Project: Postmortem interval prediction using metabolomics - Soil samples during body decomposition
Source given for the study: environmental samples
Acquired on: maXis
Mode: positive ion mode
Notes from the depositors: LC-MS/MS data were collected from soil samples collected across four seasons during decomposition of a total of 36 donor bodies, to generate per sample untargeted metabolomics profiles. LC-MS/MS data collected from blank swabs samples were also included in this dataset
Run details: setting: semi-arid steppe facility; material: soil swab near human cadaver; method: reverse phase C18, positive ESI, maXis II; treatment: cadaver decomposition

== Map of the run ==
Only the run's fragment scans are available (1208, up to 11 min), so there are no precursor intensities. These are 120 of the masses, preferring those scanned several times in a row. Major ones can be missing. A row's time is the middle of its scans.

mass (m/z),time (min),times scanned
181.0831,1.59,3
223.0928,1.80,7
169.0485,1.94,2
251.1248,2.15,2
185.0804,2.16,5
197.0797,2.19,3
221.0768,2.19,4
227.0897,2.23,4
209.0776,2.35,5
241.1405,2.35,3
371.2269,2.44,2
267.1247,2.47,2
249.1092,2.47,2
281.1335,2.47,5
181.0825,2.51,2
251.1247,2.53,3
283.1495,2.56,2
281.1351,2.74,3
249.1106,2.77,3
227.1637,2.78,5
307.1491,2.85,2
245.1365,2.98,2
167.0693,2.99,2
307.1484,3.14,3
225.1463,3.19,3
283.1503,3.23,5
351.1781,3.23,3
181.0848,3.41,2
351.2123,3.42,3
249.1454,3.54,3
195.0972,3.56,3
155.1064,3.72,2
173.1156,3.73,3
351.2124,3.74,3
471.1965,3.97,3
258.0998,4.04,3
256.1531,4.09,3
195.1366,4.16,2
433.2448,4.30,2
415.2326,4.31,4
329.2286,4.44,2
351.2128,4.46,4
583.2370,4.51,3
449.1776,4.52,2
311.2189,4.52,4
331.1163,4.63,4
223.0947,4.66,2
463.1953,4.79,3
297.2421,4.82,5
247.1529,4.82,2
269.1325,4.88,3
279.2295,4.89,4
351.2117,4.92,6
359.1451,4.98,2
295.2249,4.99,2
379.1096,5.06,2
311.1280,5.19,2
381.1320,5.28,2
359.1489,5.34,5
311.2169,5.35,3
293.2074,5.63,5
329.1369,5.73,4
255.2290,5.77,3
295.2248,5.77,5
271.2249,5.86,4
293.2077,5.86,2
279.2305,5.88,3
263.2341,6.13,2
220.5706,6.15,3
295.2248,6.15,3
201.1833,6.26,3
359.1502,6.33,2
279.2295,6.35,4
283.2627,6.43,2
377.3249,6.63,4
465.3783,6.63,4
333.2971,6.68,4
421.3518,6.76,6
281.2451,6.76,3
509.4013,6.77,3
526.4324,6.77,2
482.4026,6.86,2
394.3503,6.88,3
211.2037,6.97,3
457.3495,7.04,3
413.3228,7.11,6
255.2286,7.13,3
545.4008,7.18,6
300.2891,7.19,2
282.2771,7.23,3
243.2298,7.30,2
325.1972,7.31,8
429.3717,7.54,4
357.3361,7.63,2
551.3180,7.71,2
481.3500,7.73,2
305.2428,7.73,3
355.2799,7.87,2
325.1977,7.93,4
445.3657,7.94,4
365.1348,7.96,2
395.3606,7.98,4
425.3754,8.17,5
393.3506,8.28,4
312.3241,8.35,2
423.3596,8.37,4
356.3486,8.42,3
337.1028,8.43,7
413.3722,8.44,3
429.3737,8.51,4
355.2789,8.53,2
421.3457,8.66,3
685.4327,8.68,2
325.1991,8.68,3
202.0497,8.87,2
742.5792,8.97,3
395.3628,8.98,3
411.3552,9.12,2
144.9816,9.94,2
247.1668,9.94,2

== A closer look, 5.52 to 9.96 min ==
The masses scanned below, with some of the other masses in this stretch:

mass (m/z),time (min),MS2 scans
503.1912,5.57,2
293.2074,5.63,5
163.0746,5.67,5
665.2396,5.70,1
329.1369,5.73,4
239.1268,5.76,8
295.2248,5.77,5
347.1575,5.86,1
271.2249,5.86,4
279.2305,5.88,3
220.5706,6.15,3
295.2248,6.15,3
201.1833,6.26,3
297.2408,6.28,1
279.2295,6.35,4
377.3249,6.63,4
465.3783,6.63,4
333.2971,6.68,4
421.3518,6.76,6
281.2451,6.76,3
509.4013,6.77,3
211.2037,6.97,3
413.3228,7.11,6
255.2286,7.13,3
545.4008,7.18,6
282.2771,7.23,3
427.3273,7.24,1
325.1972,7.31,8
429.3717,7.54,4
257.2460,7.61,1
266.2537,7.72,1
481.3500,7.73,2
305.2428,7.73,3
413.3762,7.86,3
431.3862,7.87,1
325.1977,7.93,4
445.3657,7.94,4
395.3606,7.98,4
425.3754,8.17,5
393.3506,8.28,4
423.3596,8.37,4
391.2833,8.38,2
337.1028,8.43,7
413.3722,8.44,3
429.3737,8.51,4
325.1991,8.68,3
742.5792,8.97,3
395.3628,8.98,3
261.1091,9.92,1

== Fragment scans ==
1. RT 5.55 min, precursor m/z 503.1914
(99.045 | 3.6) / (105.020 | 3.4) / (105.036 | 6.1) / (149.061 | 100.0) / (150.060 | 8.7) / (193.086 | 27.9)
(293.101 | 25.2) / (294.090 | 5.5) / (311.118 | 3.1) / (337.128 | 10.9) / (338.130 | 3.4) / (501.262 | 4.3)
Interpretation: Ion C26H31O10+, likely [M+H]+ of C26H30O10; structure open. (p = 0.95).
Peaks:
  149.061: C9H9O2+
  193.086: C11H13O3+
  293.101: C15H17O6+
  337.128: C17H21O7+
Possible structures for C26H30O10 [M+H]+ (probability):
  O=C(CCC(=O)OCCOCCOC(=O)c1ccccc1)OCCOCCOC(=O)c1ccccc1 (in silico), p=22%
  none of these, p=78%

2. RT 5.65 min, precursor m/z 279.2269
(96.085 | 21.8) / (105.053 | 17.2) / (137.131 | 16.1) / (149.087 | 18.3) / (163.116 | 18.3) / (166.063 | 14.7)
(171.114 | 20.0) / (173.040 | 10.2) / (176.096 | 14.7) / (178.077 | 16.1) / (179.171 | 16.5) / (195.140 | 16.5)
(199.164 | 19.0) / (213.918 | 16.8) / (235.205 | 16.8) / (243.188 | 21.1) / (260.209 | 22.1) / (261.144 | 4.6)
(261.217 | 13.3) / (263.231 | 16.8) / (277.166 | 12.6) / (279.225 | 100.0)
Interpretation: Neutral losses: H2O to 261.217. By mass alone: 105.053 C4H9O3+. Formula: undetermined. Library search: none.

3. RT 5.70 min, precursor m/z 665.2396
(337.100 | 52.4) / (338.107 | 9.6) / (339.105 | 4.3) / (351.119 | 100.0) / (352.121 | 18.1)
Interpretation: Ranked ion formulas (unconfirmed): C32H41O15+ 0.35; C30H42NaO15+ 0.09. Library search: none.

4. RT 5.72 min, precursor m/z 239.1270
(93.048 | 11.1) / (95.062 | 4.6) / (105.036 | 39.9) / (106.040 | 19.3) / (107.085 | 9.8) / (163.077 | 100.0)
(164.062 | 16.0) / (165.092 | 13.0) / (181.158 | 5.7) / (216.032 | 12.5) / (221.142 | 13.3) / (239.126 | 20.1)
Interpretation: Ion C13H19O4+, likely [M+H]+ of C13H18O4; structure open. (p = 0.94). Class: Benzene and substituted derivatives.
Peaks:
  107.085: C8H11+
  163.077: C10H11O2+ (C3H8O2 lost)
  165.092: C10H13O2+ (C3H6O2 lost)
  239.126: precursor
Possible structures for C13H18O4 [M+H]+ (probability):
  1-(2-hydroxypropoxy)propan-2-yl benzoate, CC(O)COCC(C)OC(=O)c1ccccc1, p=19%
  1-(1-hydroxypropan-2-yloxy)propan-2-yl benzoate, CC(CO)OCC(C)OC(=O)c1ccccc1, p=9%
  2-(2-hydroxypropoxy)propyl benzoate, CC(O)COC(C)COC(=O)c1ccccc1, p=8%
  3-(3-hydroxypropoxy)propyl benzoate, O=C(OCCCOCCCO)c1ccccc1, p=6%
  2-(1-hydroxypropan-2-yloxy)propyl benzoate, CC(CO)OC(C)COC(=O)c1ccccc1, p=4%
  none of these, p=54%

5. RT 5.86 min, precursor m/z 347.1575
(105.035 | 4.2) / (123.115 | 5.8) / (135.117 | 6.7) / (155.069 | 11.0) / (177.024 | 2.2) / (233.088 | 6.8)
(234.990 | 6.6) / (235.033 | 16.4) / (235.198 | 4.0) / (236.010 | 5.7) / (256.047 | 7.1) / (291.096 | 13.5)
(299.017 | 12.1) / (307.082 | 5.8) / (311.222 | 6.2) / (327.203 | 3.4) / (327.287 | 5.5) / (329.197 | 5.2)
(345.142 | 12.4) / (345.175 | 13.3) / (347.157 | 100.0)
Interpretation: Neutral losses: C4H8 to 291.096. By mass alone: 135.117 C10H15+. Formula: undetermined. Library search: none.

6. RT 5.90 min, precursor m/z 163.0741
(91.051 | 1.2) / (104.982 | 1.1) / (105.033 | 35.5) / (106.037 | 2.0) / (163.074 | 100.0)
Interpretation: Ion formula C10H11O2+; adduct and structure open. May be an in-source fragment. (p = 1.00).
Peaks:
  105.033: C7H5O+ (C3H6O lost)
  163.074: precursor

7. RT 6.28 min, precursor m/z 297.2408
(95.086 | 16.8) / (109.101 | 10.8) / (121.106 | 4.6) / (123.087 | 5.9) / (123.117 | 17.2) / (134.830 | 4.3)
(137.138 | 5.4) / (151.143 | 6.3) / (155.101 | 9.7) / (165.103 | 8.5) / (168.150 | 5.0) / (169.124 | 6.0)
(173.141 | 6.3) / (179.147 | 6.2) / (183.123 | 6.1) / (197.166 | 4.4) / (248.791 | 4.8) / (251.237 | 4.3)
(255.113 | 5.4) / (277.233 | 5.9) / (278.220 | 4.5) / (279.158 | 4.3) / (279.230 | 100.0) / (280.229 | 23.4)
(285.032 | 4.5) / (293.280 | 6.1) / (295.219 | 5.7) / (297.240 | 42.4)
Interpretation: Ion formula C18H33O3+; adduct and structure open. (p = 0.98).
Peaks:
  95.086: C7H11+
  109.101: C8H13+
  123.117: C9H15+
  169.124: C10H17O2+
  251.237: C17H31O+ (CH2O2 lost)
  279.230: C18H31O2+ (H2O lost)
  297.240: precursor

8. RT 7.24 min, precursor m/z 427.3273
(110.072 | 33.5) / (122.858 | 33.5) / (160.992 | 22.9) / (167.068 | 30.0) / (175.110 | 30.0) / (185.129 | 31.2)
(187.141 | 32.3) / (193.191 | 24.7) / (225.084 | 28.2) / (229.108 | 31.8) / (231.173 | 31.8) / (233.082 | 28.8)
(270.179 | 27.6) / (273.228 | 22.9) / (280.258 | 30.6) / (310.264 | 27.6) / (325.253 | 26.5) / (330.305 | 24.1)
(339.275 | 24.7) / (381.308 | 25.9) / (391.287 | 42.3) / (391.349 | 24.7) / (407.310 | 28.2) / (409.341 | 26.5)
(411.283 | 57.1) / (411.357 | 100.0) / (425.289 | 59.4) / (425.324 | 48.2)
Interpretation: Neutral losses: HCl to 391.349. Formula: undetermined. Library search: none.

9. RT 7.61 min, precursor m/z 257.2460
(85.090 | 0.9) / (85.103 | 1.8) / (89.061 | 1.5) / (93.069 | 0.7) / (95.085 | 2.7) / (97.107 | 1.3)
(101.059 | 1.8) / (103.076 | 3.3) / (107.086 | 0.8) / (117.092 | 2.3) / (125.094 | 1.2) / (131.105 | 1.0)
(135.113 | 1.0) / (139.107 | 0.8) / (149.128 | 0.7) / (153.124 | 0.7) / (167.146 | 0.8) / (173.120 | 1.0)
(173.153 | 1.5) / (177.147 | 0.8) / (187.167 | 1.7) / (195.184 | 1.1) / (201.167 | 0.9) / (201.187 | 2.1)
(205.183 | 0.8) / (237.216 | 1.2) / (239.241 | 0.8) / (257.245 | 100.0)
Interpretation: Ion formula C16H33O2+; adduct and structure open. (p = 0.99). Class: Fatty Acyls.
Peaks:
  85.103: C6H13+
  93.069: C7H9+
  95.085: C7H11+
  101.059: C5H9O2+
  103.076: C5H11O2+
  107.086: C8H11+
  117.092: C6H13O2+
  131.105: C7H15O2+
  173.153: C10H21O2+ (C6H12 lost)
  187.167: C11H23O2+ (C5H10 lost)
  201.187: C12H25O2+ (C4H8 lost)
  257.245: precursor
Possible structures for C16H32O2 [M+H]+ (probability):
  Methyl pentadecanoate, CCCCCCCCCCCCCCC(=O)OC, p=46%
  none of these, p=54%

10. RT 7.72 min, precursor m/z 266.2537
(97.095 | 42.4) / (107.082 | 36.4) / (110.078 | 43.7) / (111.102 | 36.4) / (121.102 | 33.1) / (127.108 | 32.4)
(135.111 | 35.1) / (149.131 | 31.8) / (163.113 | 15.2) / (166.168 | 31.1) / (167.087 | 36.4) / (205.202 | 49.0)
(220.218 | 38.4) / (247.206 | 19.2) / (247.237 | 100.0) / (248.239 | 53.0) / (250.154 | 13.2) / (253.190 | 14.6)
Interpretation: By mass alone: 135.111 C5H15N2O2+. Formula: undetermined. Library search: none.

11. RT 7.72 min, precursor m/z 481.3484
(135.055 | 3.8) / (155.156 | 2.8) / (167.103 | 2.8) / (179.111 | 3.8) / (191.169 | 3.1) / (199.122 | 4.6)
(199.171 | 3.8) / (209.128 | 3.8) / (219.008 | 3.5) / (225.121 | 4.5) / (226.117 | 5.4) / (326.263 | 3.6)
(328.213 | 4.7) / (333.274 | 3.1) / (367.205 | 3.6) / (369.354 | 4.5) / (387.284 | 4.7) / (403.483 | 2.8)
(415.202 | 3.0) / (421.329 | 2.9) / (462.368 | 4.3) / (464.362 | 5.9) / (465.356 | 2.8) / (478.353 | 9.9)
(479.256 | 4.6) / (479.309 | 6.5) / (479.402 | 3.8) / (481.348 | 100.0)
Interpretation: Neutral losses: C2H4O2 to 421.329. By mass alone: 155.156 C9H19N2+. Formula: undetermined. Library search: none.

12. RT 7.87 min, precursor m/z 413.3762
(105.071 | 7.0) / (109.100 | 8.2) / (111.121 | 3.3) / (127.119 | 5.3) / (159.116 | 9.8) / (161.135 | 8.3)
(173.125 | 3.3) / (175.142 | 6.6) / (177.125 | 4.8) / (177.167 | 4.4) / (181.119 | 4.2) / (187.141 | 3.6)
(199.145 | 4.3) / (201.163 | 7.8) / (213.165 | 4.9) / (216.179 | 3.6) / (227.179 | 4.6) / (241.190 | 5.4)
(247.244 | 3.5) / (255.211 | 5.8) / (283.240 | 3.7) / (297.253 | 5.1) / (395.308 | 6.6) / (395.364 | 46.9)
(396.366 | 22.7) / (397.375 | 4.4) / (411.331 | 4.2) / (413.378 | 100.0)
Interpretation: Ion formula C29H49O+; adduct and structure open. (p = 0.94). Class: Steroids and steroid derivatives.
Peaks:
  105.071: C8H9+
  109.100: C8H13+
  159.116: C12H15+
  201.163: C15H21+
  213.165: C16H21+
  227.179: C17H23+
  247.244: C18H31+
  255.211: C19H27+
  283.240: C21H31+
  395.364: C29H47+ (H2O lost)
  413.378: precursor
Possible structures for C29H48O [M+H]+ (probability):
  C=CCC(C)CCCC(C)C1CCC2C3=C(CCC21C)C1(C)CCC(O)CC1CC3, p=9%
  Vitamin D5, C=C1CCC(O)CC1=CC=C1CCCC2(C)C1CCC2C(C)CCC(CC)C(C)C, p=7%
  Conicasterol, C=C1C(O)CCC2(C)C1CCC1=C3CCC(C(C)CCC(C)C(C)C)C3(C)CCC12, p=6%
  4,4-dimethyl-8,14-cholestadien-3beta-ol, CC(C)CCCC(C)C1CC=C2C3=C(CCC21C)C1(C)CCC(O)C(C)(C)C1CC3, p=5%
  none of these, p=73%

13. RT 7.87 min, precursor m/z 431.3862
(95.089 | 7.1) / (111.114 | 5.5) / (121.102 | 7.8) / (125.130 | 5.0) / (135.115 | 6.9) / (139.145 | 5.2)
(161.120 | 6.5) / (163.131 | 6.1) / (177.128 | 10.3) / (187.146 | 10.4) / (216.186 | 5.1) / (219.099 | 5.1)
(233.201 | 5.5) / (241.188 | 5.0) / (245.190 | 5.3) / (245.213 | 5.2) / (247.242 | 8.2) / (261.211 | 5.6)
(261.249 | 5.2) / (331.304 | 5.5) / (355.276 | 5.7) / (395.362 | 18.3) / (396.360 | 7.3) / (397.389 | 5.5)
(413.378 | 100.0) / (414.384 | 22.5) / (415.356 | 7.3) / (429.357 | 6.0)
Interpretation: Ion formula C29H51O2+; adduct and structure open. (p = 0.92).
Peaks:
  121.102: C9H13+
  135.115: C10H15+
  177.128: C12H17O+
  245.190: C17H25O+
  247.242: C18H31+
  413.378: C29H49O+ (H2O lost)
  415.356: C28H47O2+ (CH4 lost)

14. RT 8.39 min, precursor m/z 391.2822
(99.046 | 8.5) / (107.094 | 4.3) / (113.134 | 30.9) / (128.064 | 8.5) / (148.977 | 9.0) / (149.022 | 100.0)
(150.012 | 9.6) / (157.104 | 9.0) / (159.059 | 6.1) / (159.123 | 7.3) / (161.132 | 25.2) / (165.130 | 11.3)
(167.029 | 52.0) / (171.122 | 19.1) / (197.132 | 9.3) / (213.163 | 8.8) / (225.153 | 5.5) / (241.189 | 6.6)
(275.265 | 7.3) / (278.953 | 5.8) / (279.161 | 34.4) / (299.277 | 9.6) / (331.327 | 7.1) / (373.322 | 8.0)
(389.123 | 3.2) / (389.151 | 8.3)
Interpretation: Ion C24H39O4+, likely [M+H]+ of C24H38O4; structure open. (p = 0.91). Class: Benzene and substituted derivatives.
Peaks:
  149.022: C8H5O3+
  161.132: C12H17+
  197.132: C15H17+
  213.163: C16H21+
  279.161: C16H23O4+
Possible structures for C24H38O4 [M+H]+ (probability):
  Dioctyl Phthalate, CCCCCCCCOC(=O)c1ccccc1C(=O)OCCCCCCCC, p=10%
  Bis(2-ethylhexyl) terephthalate, CCCCC(CC)COC(=O)c1ccc(C(=O)OCC(CC)CCCC)cc1, p=5%
  none of these, p=85%

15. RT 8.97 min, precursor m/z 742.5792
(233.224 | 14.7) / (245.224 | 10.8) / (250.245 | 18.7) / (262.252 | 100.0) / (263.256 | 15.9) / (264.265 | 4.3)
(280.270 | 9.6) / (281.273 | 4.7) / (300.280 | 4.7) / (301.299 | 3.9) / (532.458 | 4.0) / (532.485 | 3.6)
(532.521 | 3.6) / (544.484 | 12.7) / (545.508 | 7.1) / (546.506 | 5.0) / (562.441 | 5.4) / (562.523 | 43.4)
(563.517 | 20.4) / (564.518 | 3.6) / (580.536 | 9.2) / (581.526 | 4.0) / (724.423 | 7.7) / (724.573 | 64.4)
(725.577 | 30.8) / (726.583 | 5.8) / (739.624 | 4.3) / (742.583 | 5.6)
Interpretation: Ion C42H80NO9+, likely [M+H]+ of C42H79NO9; structure open. (p = 0.94). Class: Sphingolipids.
Peaks:
  233.224: C17H29+
  245.224: C18H29+
  262.252: C18H32N+
  264.265: C18H34N+
  532.458: C30H62NO6+
  562.523: C36H68NO3+
  563.517: C40H67O+
  580.536: C36H70NO4+
  581.526: C40H69O2+
  724.573: C42H78NO8+ (H2O lost)
  742.583: precursor

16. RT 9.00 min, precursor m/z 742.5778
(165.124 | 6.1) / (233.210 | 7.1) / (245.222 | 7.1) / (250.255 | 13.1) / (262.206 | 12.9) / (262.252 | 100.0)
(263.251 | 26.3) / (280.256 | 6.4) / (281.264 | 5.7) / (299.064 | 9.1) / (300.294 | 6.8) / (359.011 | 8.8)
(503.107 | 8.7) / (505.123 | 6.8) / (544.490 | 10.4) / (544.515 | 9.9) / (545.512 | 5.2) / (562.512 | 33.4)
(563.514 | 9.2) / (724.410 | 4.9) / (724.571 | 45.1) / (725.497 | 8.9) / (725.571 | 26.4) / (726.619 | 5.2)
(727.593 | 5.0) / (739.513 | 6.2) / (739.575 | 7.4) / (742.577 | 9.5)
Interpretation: Ion C42H80NO9+, likely [M+H]+ of C42H79NO9; structure open. (p = 0.76). Class: Sphingolipids.
Peaks:
  233.210: C13H29O3+
  250.255: C17H32N+
  262.252: C18H32N+
  544.490: C32H66NO5+
  724.571: C42H78NO8+ (H2O lost)
  742.577: precursor

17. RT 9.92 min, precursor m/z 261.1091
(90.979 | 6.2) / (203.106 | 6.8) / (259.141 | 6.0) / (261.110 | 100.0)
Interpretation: Best ion formula, uncertain: C13H18NaO4+. (p = 0.52).
Peaks:
  90.979: C3NaO2+
  261.110: precursor

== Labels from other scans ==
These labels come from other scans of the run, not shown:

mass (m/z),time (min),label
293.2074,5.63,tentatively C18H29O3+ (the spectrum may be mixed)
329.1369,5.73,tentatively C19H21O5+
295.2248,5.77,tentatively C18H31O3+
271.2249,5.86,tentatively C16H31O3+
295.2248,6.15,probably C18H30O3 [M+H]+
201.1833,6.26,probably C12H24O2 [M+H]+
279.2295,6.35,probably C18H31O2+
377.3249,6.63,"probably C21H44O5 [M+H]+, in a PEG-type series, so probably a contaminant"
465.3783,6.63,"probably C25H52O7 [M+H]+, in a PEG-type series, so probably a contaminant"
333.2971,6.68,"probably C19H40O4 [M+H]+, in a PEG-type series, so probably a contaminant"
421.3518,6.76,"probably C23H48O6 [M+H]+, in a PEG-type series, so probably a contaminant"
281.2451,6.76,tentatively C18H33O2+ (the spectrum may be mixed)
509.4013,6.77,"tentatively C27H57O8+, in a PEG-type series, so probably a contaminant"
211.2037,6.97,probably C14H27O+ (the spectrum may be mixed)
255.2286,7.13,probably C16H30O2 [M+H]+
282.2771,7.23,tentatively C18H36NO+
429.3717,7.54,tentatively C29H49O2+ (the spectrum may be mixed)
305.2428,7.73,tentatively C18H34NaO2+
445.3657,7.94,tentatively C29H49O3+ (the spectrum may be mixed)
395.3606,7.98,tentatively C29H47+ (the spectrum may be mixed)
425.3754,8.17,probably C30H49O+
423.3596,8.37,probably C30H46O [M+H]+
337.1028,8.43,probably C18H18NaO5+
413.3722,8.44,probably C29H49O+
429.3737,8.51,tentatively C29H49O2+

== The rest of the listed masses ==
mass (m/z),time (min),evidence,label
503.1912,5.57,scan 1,probably C26H30O10 [M+H]+
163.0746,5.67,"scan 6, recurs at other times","C10H11O2+ (perhaps background, or a peak's tail)"
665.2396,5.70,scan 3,no label
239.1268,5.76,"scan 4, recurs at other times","probably C13H18O4 [M+H]+ (perhaps background, or a peak's tail)"
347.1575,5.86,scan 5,no label
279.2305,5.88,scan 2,no label
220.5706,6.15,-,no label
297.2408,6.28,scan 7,C18H33O3+
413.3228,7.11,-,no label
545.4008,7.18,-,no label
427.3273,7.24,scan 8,no label
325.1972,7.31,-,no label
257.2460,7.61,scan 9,C16H33O2+
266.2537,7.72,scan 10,no label
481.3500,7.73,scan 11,no label
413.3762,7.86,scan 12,C29H49O+
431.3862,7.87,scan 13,C29H51O2+
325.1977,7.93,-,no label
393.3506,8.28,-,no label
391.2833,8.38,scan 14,probably C24H38O4 [M+H]+
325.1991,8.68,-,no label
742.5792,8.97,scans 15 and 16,probably C42H79NO9 [M+H]+
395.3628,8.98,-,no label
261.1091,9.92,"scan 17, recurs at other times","tentatively C13H18NaO4+ (perhaps background, or a peak's tail)"